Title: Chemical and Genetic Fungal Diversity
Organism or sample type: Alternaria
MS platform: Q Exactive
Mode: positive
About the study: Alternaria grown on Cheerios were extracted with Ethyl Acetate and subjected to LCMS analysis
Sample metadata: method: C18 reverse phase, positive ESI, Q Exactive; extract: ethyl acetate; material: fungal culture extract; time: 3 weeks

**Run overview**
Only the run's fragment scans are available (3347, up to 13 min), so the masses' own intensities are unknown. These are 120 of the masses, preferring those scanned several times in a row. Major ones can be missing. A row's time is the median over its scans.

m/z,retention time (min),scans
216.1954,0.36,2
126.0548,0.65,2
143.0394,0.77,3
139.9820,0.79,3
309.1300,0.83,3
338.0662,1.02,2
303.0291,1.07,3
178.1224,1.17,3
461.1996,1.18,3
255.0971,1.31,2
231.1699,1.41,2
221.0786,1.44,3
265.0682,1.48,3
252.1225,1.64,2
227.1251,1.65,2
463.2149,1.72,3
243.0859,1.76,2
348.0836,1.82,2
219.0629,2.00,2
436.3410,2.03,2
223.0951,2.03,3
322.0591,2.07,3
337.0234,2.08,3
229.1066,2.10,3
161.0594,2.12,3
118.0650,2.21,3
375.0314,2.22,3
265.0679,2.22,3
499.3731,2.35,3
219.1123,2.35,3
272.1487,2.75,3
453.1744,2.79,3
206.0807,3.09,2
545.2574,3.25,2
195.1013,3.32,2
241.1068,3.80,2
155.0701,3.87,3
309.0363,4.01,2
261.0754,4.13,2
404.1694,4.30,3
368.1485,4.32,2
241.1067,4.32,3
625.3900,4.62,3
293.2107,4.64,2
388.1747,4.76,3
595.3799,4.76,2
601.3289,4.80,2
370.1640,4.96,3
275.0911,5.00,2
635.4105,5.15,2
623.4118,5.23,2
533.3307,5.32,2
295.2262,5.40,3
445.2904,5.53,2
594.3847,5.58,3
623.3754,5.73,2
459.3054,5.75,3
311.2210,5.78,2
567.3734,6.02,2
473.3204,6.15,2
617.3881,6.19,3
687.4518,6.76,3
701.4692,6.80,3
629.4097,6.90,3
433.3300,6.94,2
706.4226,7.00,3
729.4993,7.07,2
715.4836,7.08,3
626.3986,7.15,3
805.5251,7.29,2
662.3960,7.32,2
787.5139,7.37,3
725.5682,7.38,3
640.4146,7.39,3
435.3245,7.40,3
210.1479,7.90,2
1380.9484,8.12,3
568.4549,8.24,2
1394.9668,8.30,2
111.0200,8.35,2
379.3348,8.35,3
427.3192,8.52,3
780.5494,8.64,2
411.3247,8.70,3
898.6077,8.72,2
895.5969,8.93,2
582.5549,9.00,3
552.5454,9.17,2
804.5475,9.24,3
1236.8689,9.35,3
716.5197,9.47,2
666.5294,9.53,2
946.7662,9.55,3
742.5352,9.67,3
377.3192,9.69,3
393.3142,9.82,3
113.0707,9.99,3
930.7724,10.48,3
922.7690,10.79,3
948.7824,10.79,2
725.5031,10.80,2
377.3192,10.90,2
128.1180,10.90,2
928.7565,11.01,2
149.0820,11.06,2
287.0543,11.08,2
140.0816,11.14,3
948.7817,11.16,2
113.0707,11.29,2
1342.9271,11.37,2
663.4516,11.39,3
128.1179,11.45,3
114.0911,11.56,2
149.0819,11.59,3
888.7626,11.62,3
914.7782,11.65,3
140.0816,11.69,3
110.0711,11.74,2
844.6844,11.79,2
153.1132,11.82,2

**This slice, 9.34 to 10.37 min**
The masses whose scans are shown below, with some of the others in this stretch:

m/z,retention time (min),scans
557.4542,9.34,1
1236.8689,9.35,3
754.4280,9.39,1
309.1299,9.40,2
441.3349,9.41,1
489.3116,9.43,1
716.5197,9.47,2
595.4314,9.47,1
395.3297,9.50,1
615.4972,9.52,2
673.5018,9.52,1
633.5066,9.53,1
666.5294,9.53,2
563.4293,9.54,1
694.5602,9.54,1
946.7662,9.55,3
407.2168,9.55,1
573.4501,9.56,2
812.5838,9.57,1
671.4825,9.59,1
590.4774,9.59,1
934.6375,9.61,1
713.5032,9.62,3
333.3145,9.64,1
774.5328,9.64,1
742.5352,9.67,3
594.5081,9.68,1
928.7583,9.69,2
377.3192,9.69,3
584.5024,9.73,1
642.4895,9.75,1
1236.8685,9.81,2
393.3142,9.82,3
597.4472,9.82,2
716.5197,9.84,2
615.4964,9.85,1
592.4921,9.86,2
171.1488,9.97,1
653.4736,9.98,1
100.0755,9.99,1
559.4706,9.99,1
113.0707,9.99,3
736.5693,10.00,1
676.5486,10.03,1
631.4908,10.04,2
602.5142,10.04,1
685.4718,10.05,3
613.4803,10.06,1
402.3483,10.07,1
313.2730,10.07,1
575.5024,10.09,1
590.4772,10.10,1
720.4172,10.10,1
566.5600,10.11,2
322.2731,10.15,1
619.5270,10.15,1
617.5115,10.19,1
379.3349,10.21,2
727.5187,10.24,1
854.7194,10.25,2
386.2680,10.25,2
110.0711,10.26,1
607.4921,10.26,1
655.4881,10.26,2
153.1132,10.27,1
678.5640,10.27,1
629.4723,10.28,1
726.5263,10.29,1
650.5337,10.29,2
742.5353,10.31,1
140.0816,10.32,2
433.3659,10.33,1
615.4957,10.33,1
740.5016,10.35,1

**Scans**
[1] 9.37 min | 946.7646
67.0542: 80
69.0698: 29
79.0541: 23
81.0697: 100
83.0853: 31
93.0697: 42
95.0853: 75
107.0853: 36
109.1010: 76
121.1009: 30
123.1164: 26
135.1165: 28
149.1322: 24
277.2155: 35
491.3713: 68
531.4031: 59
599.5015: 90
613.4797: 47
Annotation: Tentative composition C57H104NO9+.
Annotated peaks:
- 613.4797 = C39H65O5+
- 599.5015 = C39H67O4+
- 531.4031 = C33H55O5+
- 491.3713 = C30H51O5+
- 277.2155 = C18H29O2+
- 149.1322 = C11H17+
- 135.1165 = C10H15+
- 123.1164 = C9H15+
- 121.1009 = C9H13+
- 109.1010 = C8H13+
- 107.0853 = C8H11+
- 95.0853 = C7H11+
- 93.0697 = C7H9+
- 83.0853 = C6H11+
- 81.0697 = C6H9+
- 79.0541 = C6H7+
- 69.0698 = C5H9+
- 67.0542 = C5H7+

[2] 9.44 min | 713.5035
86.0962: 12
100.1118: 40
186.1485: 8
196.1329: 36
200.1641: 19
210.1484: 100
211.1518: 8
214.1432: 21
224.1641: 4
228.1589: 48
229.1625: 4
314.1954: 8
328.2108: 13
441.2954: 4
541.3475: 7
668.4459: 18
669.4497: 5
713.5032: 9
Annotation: Tentative composition C37H69N4O9+. Another ion of the same compound would help confirm this. Confidence 0.58.
Annotated peaks:
- 713.5032 = C37H69N4O9+ (precursor)
- 668.4459 = C35H62N3O9+
- 541.3475 = C28H49N2O8+
- 441.2954 = C23H41N2O6+
- 328.2108 = C17H30NO5+
- 314.1954 = C16H28NO5+
- 228.1589 = C12H22NO3+
- 224.1641 = C13H22NO2+
- 214.1432 = C11H20NO3+
- 210.1484 = C12H20NO2+
- 200.1641 = C11H22NO2+
- 196.1329 = C11H18NO2+
- 186.1485 = C10H20NO2+
- 100.1118 = C6H14N+
- 86.0962 = C5H12N+

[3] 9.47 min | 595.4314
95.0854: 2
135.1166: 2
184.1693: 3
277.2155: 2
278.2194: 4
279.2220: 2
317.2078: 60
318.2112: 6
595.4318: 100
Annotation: Likely formula C36H60O5 ([M+Na]+, ion C36H60NaO5+). Confidence 0.82.
Annotated peaks:
- 595.4318 = C36H60NaO5+ (precursor)
- 317.2078 = C18H30NaO3+
- 277.2155 = C18H29O2+

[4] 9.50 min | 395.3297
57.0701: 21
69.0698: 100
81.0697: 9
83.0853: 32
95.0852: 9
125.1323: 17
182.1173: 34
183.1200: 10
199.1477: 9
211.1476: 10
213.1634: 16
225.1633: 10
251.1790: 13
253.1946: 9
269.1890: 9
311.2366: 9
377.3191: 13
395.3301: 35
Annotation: Likely formula C28H42O ([M+H]+, ion C28H43O+). Confidence 0.76. Likely class: Steroids and steroid derivatives.
Annotated peaks:
- 395.3301 = C28H43O+ (precursor)
- 377.3191 = C28H41+
- 311.2366 = C22H31O+
- 269.1890 = C19H25O+
- 253.1946 = C19H25+
- 251.1790 = C19H23+
- 225.1633 = C17H21+
- 213.1634 = C16H21+
- 211.1476 = C16H19+
- 199.1477 = C15H19+
- 125.1323 = C9H17+
- 95.0852 = C7H11+
- 83.0853 = C6H11+
- 81.0697 = C6H9+
- 69.0698 = C5H9+
- 57.0701 = C4H9+
Ranked candidates:
- 34% CC(C)C(C)C=CC(C)C1CC=C2C3=C(CCC21C)C1(C)CCC(O)CC1=CC3 as [M+H]+
- 14% Cerevisterol, CC(C)C(C)C=CC(C)C1CCC2C3=CC(O)C4(O)CC(O)CCC4(C)C3CCC21C as [M+H-2H2O]+
- 52% none of these

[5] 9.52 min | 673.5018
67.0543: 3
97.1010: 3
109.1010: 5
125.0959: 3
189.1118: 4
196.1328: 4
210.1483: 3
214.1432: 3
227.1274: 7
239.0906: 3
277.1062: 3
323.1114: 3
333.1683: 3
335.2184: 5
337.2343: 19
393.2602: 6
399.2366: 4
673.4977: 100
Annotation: Low-mass fragments fit 125.0959 C8H13O+, 109.1010 C8H13+, 97.1010 C7H13+, 67.0543 C5H7+. No formula scored well. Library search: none.

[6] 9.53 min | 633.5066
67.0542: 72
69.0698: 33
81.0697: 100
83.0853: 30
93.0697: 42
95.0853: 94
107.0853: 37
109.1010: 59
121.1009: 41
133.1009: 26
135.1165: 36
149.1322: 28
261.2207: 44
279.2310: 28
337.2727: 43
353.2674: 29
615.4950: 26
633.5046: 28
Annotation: Tentative composition C39H69O6+.
Annotated peaks:
- 633.5046 = C39H69O6+ (precursor)
- 615.4950 = C39H67O5+
- 353.2674 = C21H37O4+
- 337.2727 = C21H37O3+
- 279.2310 = C18H31O2+
- 261.2207 = C18H29O+
- 149.1322 = C11H17+
- 135.1165 = C10H15+
- 133.1009 = C10H13+
- 121.1009 = C9H13+
- 109.1010 = C8H13+
- 107.0853 = C8H11+
- 95.0853 = C7H11+
- 93.0697 = C7H9+
- 83.0853 = C6H11+
- 81.0697 = C6H9+
- 69.0698 = C5H9+
- 67.0542 = C5H7+

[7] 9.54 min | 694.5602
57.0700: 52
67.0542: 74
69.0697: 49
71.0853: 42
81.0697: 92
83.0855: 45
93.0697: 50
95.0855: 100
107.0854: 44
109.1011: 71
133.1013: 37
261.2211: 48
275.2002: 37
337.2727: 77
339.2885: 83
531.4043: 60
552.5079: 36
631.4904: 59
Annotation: Tentative composition C41H76NO7+. Confidence 0.62.
Annotated peaks:
- 631.4904 = C39H67O6+
- 339.2885 = C21H39O3+
- 337.2727 = C21H37O3+
- 275.2002 = C18H27O2+
- 261.2211 = C18H29O+
- 133.1013 = C10H13+
- 109.1011 = C8H13+
- 107.0854 = C8H11+
- 95.0855 = C7H11+
- 93.0697 = C7H9+
- 83.0855 = C6H11+
- 81.0697 = C6H9+
- 71.0853 = C5H11+
- 69.0697 = C5H9+
- 67.0542 = C5H7+
- 57.0700 = C4H9+

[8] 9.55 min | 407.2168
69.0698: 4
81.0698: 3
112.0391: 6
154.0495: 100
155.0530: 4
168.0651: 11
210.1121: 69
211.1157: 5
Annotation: Tentative composition C24H32NaO4+. Another ion of the same compound would help confirm this. Much of the strong signal is not assigned to this ion.

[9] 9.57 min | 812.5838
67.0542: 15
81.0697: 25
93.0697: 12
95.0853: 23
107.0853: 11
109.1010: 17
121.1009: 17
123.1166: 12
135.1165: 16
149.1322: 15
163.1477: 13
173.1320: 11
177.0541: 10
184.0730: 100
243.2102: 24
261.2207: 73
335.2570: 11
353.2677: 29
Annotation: Low-mass fragments fit 173.1320 C13H17+, 163.1477 C12H19+, 149.1322 C11H17+, 135.1165 C10H15+, 123.1166 C9H15+, 121.1009 C9H13+, 109.1010 C8H13+, 107.0853 C8H11+, 95.0853 C7H11+, 93.0697 C7H9+, 81.0697 C6H9+, 67.0542 C5H7+. No formula scored well. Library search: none.

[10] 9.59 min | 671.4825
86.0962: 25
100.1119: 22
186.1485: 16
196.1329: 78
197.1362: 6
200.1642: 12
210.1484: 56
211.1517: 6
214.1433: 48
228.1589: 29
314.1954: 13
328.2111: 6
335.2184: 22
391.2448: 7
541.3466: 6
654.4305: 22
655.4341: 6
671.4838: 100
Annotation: Low-mass fragments fit 100.1119 C6H14N+, 86.0962 C5H12N+. Often a marker: 86.0962 (leucine or isoleucine immonium); isomers are possible. Ranked ion formulas (unconfirmed): C36H67N2O9+ 0.39. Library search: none.

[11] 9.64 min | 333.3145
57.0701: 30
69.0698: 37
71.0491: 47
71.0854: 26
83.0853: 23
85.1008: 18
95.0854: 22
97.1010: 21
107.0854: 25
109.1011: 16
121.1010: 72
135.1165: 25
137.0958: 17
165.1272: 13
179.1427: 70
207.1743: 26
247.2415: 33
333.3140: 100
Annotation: The ion is C23H41O+. Confidence 0.96.
Annotated peaks:
- 333.3140 = C23H41O+ (precursor)
- 247.2415 = C18H31+
- 207.1743 = C14H23O+
- 179.1427 = C12H19O+
- 165.1272 = C11H17O+
- 137.0958 = C9H13O+
- 135.1165 = C10H15+
- 121.1010 = C9H13+
- 109.1011 = C8H13+
- 107.0854 = C8H11+
- 97.1010 = C7H13+
- 95.0854 = C7H11+
- 85.1008 = C6H13+
- 83.0853 = C6H11+
- 71.0854 = C5H11+
- 71.0491 = C4H7O+
- 69.0698 = C5H9+
- 57.0701 = C4H9+

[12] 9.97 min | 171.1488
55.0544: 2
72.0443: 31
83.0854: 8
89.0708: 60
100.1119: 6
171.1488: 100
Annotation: Likely formula C9H18N2O ([M+H]+, ion C9H19N2O+). Confidence 0.89.
Annotated peaks:
- 171.1488 = C9H19N2O+ (precursor)
- 100.1119 = C6H14N+
- 89.0708 = C3H9N2O+
- 83.0854 = C6H11+
- 72.0443 = C3H6NO+
Ranked candidates for C9H18N2O [M+H]+:
- 28% 3-Cyclohexyl-1,1-dimethylurea, CN(C)C(=O)NC1CCCCC1
- 72% none of these

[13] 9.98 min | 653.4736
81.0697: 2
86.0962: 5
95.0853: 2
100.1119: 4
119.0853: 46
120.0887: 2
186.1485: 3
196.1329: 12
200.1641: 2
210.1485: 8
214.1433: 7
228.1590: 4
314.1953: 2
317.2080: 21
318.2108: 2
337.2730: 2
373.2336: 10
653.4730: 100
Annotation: Low-mass fragments fit 119.0853 C9H11+, 100.1119 C6H14N+, 86.0962 C5H12N+. No formula scored well. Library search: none.

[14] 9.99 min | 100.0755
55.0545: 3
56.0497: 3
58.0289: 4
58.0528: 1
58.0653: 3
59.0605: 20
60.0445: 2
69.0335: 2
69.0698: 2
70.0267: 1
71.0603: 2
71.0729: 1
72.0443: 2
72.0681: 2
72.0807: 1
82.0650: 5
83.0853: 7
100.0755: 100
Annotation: The ion is C5H10NO+.

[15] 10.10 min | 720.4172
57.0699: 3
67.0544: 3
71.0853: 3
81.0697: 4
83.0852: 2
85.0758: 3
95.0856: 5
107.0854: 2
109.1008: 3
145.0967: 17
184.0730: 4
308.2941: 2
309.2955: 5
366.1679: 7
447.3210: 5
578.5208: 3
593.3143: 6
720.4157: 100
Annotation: [M+K]+ of C36H63N3O9; a weak lead is Enniatin A, CCC(C)C1C(=O)OC(C(C)C)C(=O)N(C)C(C(C)CC)C(=O)OC(C(C)C)C(=O)N(C)C(C(C)CC)C(=O)OC(C(C)C)C(=O)N1C or something close to it. Another ion of the same compound would help confirm this. Confidence 0.67.
Annotated peaks:
- 720.4157 = C36H63KN3O9+ (precursor)
- 308.2941 = C20H38NO+
- 145.0967 = C6H13N2O2+
- 109.1008 = C8H13+
- 107.0854 = C8H11+
- 95.0856 = C7H11+
- 85.0758 = C4H9N2+
- 83.0852 = C6H11+
- 81.0697 = C6H9+
- 71.0853 = C5H11+
- 67.0544 = C5H7+
- 57.0699 = C4H9+

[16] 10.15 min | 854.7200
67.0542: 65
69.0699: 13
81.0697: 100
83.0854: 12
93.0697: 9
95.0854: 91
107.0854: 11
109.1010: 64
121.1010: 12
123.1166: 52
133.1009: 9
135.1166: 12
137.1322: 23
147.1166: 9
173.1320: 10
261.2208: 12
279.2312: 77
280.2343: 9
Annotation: Likely formula C54H92O6 ([M+NH4]+, ion C54H96NO6+). Confidence 0.88. Likely class: Glycerolipids. A better scan would help confirm this.
Annotated peaks:
- 279.2312 = C18H31O2+
- 261.2208 = C18H29O+
- 173.1320 = C13H17+
- 147.1166 = C11H15+
- 137.1322 = C10H17+
- 135.1166 = C10H15+
- 133.1009 = C10H13+
- 123.1166 = C9H15+
- 121.1010 = C9H13+
- 109.1010 = C8H13+
- 107.0854 = C8H11+
- 95.0854 = C7H11+
- 93.0697 = C7H9+
- 83.0854 = C6H11+
- 81.0697 = C6H9+
- 69.0699 = C5H9+
- 67.0542 = C5H7+

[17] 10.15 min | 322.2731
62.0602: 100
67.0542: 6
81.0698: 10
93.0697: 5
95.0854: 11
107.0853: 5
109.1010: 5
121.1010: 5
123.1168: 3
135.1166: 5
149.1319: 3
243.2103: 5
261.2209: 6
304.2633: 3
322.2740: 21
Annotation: Tentatively the lipid NAE 18:3 (C20H35NO2, [M+H]+). Confidence 0.98.
Annotated peaks:
- 322.2740 = C20H36NO2+ (precursor)
- 261.2209 = C18H29O+
- 243.2103 = C18H27+
- 135.1166 = C10H15+
- 121.1010 = C9H13+
- 109.1010 = C8H13+
- 107.0853 = C8H11+
- 95.0854 = C7H11+
- 93.0697 = C7H9+
- 81.0698 = C6H9+
- 67.0542 = C5H7+
- 62.0602 = C2H8NO+

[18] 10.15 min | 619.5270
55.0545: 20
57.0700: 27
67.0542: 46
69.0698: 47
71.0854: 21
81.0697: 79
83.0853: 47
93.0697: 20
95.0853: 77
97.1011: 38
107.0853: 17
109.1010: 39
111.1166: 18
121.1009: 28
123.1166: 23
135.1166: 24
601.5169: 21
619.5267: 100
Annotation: Likely formula C39H70O5 ([M+H]+, ion C39H71O5+). Confidence 0.82.
Annotated peaks:
- 619.5267 = C39H71O5+ (precursor)
- 601.5169 = C39H69O4+
- 135.1166 = C10H15+
- 123.1166 = C9H15+
- 121.1009 = C9H13+
- 111.1166 = C8H15+
- 109.1010 = C8H13+
- 107.0853 = C8H11+
- 97.1011 = C7H13+
- 95.0853 = C7H11+
- 93.0697 = C7H9+
- 83.0853 = C6H11+
- 81.0697 = C6H9+
- 71.0854 = C5H11+
- 69.0698 = C5H9+
- 67.0542 = C5H7+
- 57.0700 = C4H9+
- 55.0545 = C4H7+

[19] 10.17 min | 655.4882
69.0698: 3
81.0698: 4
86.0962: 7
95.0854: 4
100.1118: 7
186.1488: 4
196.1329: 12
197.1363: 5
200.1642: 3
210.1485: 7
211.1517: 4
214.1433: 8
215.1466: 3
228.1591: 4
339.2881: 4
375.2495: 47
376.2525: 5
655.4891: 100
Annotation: Low-mass fragments fit 100.1118 C6H14N+, 95.0854 C7H11+, 86.0962 C5H12N+, 81.0698 C6H9+, 69.0698 C5H9+. Often a marker: 86.0962 (leucine or isoleucine immonium); isomers are possible. No formula scored well. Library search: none.

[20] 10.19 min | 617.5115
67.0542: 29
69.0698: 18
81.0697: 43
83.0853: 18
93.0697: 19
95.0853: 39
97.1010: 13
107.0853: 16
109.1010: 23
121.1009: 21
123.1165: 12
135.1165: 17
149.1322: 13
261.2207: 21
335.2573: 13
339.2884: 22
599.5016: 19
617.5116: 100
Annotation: Tentative composition C39H69O5+.
Annotated peaks:
- 617.5116 = C39H69O5+ (precursor)
- 599.5016 = C39H67O4+
- 339.2884 = C21H39O3+
- 335.2573 = C21H35O3+
- 261.2207 = C18H29O+
- 149.1322 = C11H17+
- 135.1165 = C10H15+
- 123.1165 = C9H15+
- 121.1009 = C9H13+
- 109.1010 = C8H13+
- 107.0853 = C8H11+
- 97.1010 = C7H13+
- 95.0853 = C7H11+
- 93.0697 = C7H9+
- 83.0853 = C6H11+
- 81.0697 = C6H9+
- 69.0698 = C5H9+
- 67.0542 = C5H7+

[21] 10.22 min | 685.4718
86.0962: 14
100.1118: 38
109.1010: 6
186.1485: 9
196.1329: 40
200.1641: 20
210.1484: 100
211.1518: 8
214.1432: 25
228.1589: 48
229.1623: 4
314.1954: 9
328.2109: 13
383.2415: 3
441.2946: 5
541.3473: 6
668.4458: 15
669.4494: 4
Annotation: Likely formula C35H61N3O9 ([M+NH4]+, ion C35H65N4O9+). Confidence 1.00.
Annotated peaks:
- 668.4458 = C35H62N3O9+
- 541.3473 = C28H49N2O8+
- 441.2946 = C23H41N2O6+
- 328.2109 = C17H30NO5+
- 314.1954 = C16H28NO5+
- 228.1589 = C12H22NO3+
- 214.1432 = C11H20NO3+
- 210.1484 = C12H20NO2+
- 200.1641 = C11H22NO2+
- 196.1329 = C11H18NO2+
- 186.1485 = C10H20NO2+
- 109.1010 = C8H13+
- 100.1118 = C6H14N+
- 86.0962 = C5H12N+
Ranked candidates for C35H61N3O9 [M+NH4]+:
- 10% Enniatin A1, CCC(C)C1C(=O)OC(C(C)C)C(=O)N(C)C(C(C)CC)C(=O)OC(C(C)C)C(=O)N(C)C(C(C)C)C(=O)OC(C(C)C)C(=O)N1C
- 3% CCC(C)C1C(=O)OC(C(C)C)C(=O)N(C)C(CC(C)C)C(=O)OC(C(C)C)C(=O)N(C)C(C(C)C)C(=O)OC(C(C)C)C(=O)N1C
- 87% none of these

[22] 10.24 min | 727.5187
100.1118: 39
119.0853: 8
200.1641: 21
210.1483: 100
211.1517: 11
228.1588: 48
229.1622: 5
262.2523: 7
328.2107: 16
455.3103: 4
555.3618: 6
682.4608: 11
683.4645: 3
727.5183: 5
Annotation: Tentative composition C38H71N4O9+. Confidence 0.59.
Annotated peaks:
- 727.5183 = C38H71N4O9+ (precursor)
- 682.4608 = C36H64N3O9+
- 555.3618 = C29H51N2O8+
- 328.2107 = C17H30NO5+
- 262.2523 = C18H32N+
- 228.1588 = C12H22NO3+
- 210.1483 = C12H20NO2+
- 200.1641 = C11H22NO2+
- 119.0853 = C9H11+
- 100.1118 = C6H14N+

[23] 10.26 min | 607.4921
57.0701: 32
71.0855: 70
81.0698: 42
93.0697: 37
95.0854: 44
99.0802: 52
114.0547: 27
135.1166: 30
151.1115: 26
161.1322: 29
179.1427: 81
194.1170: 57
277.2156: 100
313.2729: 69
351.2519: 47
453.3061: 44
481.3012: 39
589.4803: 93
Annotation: Tentative composition C37H67O6+.
Annotated peaks:
- 589.4803 = C37H65O5+
- 351.2519 = C21H35O4+
- 313.2729 = C19H37O3+
- 277.2156 = C18H29O2+
- 179.1427 = C12H19O+
- 161.1322 = C12H17+
- 151.1115 = C10H15O+
- 135.1166 = C10H15+
- 99.0802 = C6H11O+
- 95.0854 = C7H11+
- 93.0697 = C7H9+
- 81.0698 = C6H9+
- 71.0855 = C5H11+
- 57.0701 = C4H9+

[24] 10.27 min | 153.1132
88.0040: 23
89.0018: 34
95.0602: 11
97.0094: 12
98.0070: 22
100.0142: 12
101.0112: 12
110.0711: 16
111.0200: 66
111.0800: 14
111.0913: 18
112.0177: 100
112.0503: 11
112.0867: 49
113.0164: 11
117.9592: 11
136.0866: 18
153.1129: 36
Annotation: The ion is C7H13N4+. Much of the strong signal is not assigned to this ion.

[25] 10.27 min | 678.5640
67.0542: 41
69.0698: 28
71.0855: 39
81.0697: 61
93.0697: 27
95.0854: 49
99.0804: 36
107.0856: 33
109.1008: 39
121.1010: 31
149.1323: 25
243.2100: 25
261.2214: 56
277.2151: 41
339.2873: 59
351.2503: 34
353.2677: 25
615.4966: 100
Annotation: Tentative composition C41H76NO6+.
Annotated peaks:
- 615.4966 = C39H67O5+
- 353.2677 = C21H37O4+
- 339.2873 = C21H39O3+
- 277.2151 = C18H29O2+
- 261.2214 = C18H29O+
- 243.2100 = C18H27+
- 149.1323 = C11H17+
- 121.1010 = C9H13+
- 109.1008 = C8H13+
- 107.0856 = C8H11+
- 99.0804 = C6H11O+
- 95.0854 = C7H11+
- 93.0697 = C7H9+
- 81.0697 = C6H9+
- 71.0855 = C5H11+
- 69.0698 = C5H9+
- 67.0542 = C5H7+

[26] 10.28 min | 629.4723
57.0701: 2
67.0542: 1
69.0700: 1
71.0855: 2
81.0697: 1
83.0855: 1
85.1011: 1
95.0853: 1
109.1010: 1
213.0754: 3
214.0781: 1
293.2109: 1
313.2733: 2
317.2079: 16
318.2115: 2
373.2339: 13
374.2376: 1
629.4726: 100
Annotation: Tentative composition C37H66NaO6+.
Annotated peaks:
- 629.4726 = C37H66NaO6+ (precursor)
- 373.2339 = C21H34NaO4+
- 317.2079 = C18H30NaO3+
- 313.2733 = C19H37O3+
- 213.0754 = C10H13O5+
- 109.1010 = C8H13+
- 95.0853 = C7H11+
- 81.0697 = C6H9+
- 71.0855 = C5H11+
- 69.0700 = C5H9+
- 57.0701 = C4H9+

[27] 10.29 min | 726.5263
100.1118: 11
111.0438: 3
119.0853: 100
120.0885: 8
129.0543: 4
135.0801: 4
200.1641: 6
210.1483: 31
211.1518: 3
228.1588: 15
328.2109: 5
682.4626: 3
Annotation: Low-mass fragments fit 119.0853 C9H11+, 100.1118 C6H14N+. No formula scored well. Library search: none.

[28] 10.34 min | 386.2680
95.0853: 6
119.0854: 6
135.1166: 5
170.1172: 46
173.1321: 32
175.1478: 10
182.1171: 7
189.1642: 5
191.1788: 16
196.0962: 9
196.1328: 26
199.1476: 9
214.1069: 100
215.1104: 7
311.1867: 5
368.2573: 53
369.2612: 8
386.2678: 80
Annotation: Likely formula C24H35NO3 ([M+H]+, ion C24H36NO3+). Confidence 0.92.
Annotated peaks:
- 386.2678 = C24H36NO3+ (precursor)
- 368.2573 = C24H34NO2+
- 199.1476 = C15H19+
- 196.1328 = C11H18NO2+
- 196.0962 = C10H14NO3+
- 191.1788 = C14H23+
- 189.1642 = C14H21+
- 182.1171 = C10H16NO2+
- 175.1478 = C13H19+
- 173.1321 = C13H17+
- 170.1172 = C9H16NO2+
- 135.1166 = C10H15+
- 119.0854 = C9H11+
- 95.0853 = C7H11+

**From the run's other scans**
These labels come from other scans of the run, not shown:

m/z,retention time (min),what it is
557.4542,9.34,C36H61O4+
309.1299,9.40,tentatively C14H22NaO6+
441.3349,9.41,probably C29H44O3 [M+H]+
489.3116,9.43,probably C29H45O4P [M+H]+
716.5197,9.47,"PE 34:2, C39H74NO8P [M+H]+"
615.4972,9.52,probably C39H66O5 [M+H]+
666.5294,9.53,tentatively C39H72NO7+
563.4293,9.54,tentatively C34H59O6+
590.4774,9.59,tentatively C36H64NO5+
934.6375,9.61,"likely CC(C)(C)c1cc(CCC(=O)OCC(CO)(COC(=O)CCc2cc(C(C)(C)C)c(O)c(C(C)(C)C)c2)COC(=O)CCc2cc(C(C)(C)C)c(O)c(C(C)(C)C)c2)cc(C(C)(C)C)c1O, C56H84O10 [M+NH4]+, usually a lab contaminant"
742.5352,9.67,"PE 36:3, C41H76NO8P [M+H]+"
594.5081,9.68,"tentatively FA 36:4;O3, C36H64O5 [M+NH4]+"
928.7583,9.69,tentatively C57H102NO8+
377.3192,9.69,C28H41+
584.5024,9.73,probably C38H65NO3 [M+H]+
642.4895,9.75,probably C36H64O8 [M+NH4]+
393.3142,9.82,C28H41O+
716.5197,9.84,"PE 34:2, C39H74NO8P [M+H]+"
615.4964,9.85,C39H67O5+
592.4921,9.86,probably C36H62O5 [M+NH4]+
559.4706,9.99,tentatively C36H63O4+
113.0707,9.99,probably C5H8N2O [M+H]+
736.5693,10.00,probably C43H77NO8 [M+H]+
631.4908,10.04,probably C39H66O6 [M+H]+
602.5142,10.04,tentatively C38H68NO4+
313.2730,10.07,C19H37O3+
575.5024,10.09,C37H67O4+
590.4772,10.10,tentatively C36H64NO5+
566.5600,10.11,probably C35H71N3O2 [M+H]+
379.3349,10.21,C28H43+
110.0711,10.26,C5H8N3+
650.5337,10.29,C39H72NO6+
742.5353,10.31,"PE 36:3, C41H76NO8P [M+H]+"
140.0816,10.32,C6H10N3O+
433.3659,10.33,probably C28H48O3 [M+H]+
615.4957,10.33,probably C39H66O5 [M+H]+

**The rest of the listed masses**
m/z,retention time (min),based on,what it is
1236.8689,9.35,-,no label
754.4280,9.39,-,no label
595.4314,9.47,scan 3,probably C36H60O5 [M+Na]+
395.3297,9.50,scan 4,probably C28H42O [M+H]+
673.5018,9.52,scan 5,no label
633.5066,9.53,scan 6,tentatively C39H69O6+
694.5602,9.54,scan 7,tentatively C41H76NO7+
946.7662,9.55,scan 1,tentatively C57H104NO9+
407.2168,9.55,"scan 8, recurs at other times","tentatively C24H32NaO4+ (the spectrum may be mixed) (perhaps background, or a peak's tail)"
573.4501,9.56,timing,probably [M+H]+ of the molecule that gives 595.4314 (C36H60O5)
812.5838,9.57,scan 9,no label
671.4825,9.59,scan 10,no label
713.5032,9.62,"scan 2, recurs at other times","tentatively C37H69N4O9+ (perhaps background, or a peak's tail)"
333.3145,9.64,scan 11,C23H41O+
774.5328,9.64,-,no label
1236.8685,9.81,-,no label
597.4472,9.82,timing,probably [M+Na]+ of the molecule that gives 592.4921 (C36H62O5)
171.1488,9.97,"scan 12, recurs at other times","probably C9H18N2O [M+H]+ (perhaps background, or a peak's tail)"
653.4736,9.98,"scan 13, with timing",probably [M+Na]+ of the molecule that gives 631.4908 (C39H66O6)
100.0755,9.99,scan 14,probably C5H10NO+
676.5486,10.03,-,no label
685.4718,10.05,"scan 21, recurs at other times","probably C35H61N3O9 [M+NH4]+ (perhaps background, or a peak's tail)"
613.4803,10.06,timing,probably [M+H-H2O]+ of the molecule that gives 631.4908 (C39H66O6)
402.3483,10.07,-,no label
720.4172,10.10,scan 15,"tentatively Enniatin A or an isomer, C36H63N3O9 [M+K]+"
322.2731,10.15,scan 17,"tentatively NAE 18:3, C20H35NO2 [M+H]+"
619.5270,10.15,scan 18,probably C39H70O5 [M+H]+
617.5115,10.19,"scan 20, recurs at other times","tentatively C39H69O5+ (perhaps background, or a peak's tail)"
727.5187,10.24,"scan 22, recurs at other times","tentatively C38H71N4O9+ (perhaps background, or a peak's tail)"
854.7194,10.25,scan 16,probably C54H92O6 [M+NH4]+
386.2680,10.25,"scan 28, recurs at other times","probably C24H35NO3 [M+H]+ (perhaps background, or a peak's tail)"
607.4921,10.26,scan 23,tentatively C37H67O6+
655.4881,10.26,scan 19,no label
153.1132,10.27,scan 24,probably C7H13N4+ (the spectrum may be mixed)
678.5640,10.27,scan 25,tentatively C41H76NO6+
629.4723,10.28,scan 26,tentatively C37H66NaO6+
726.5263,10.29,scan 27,no label
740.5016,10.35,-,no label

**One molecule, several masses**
- At 9.47 min, 2 masses probably come from one molecule, C36H60O5: 595.4314 [M+Na]+ and 573.4501 [M+H]+.
- At 9.86 min, 2 masses probably come from one molecule, C36H62O5: 592.4921 [M+NH4]+ and 597.4472 [M+Na]+.
- At 10.04 min, 3 masses probably come from one molecule, C39H66O6: 631.4908 [M+H]+, 653.4736 [M+Na]+ and 613.4803 [M+H-H2O]+.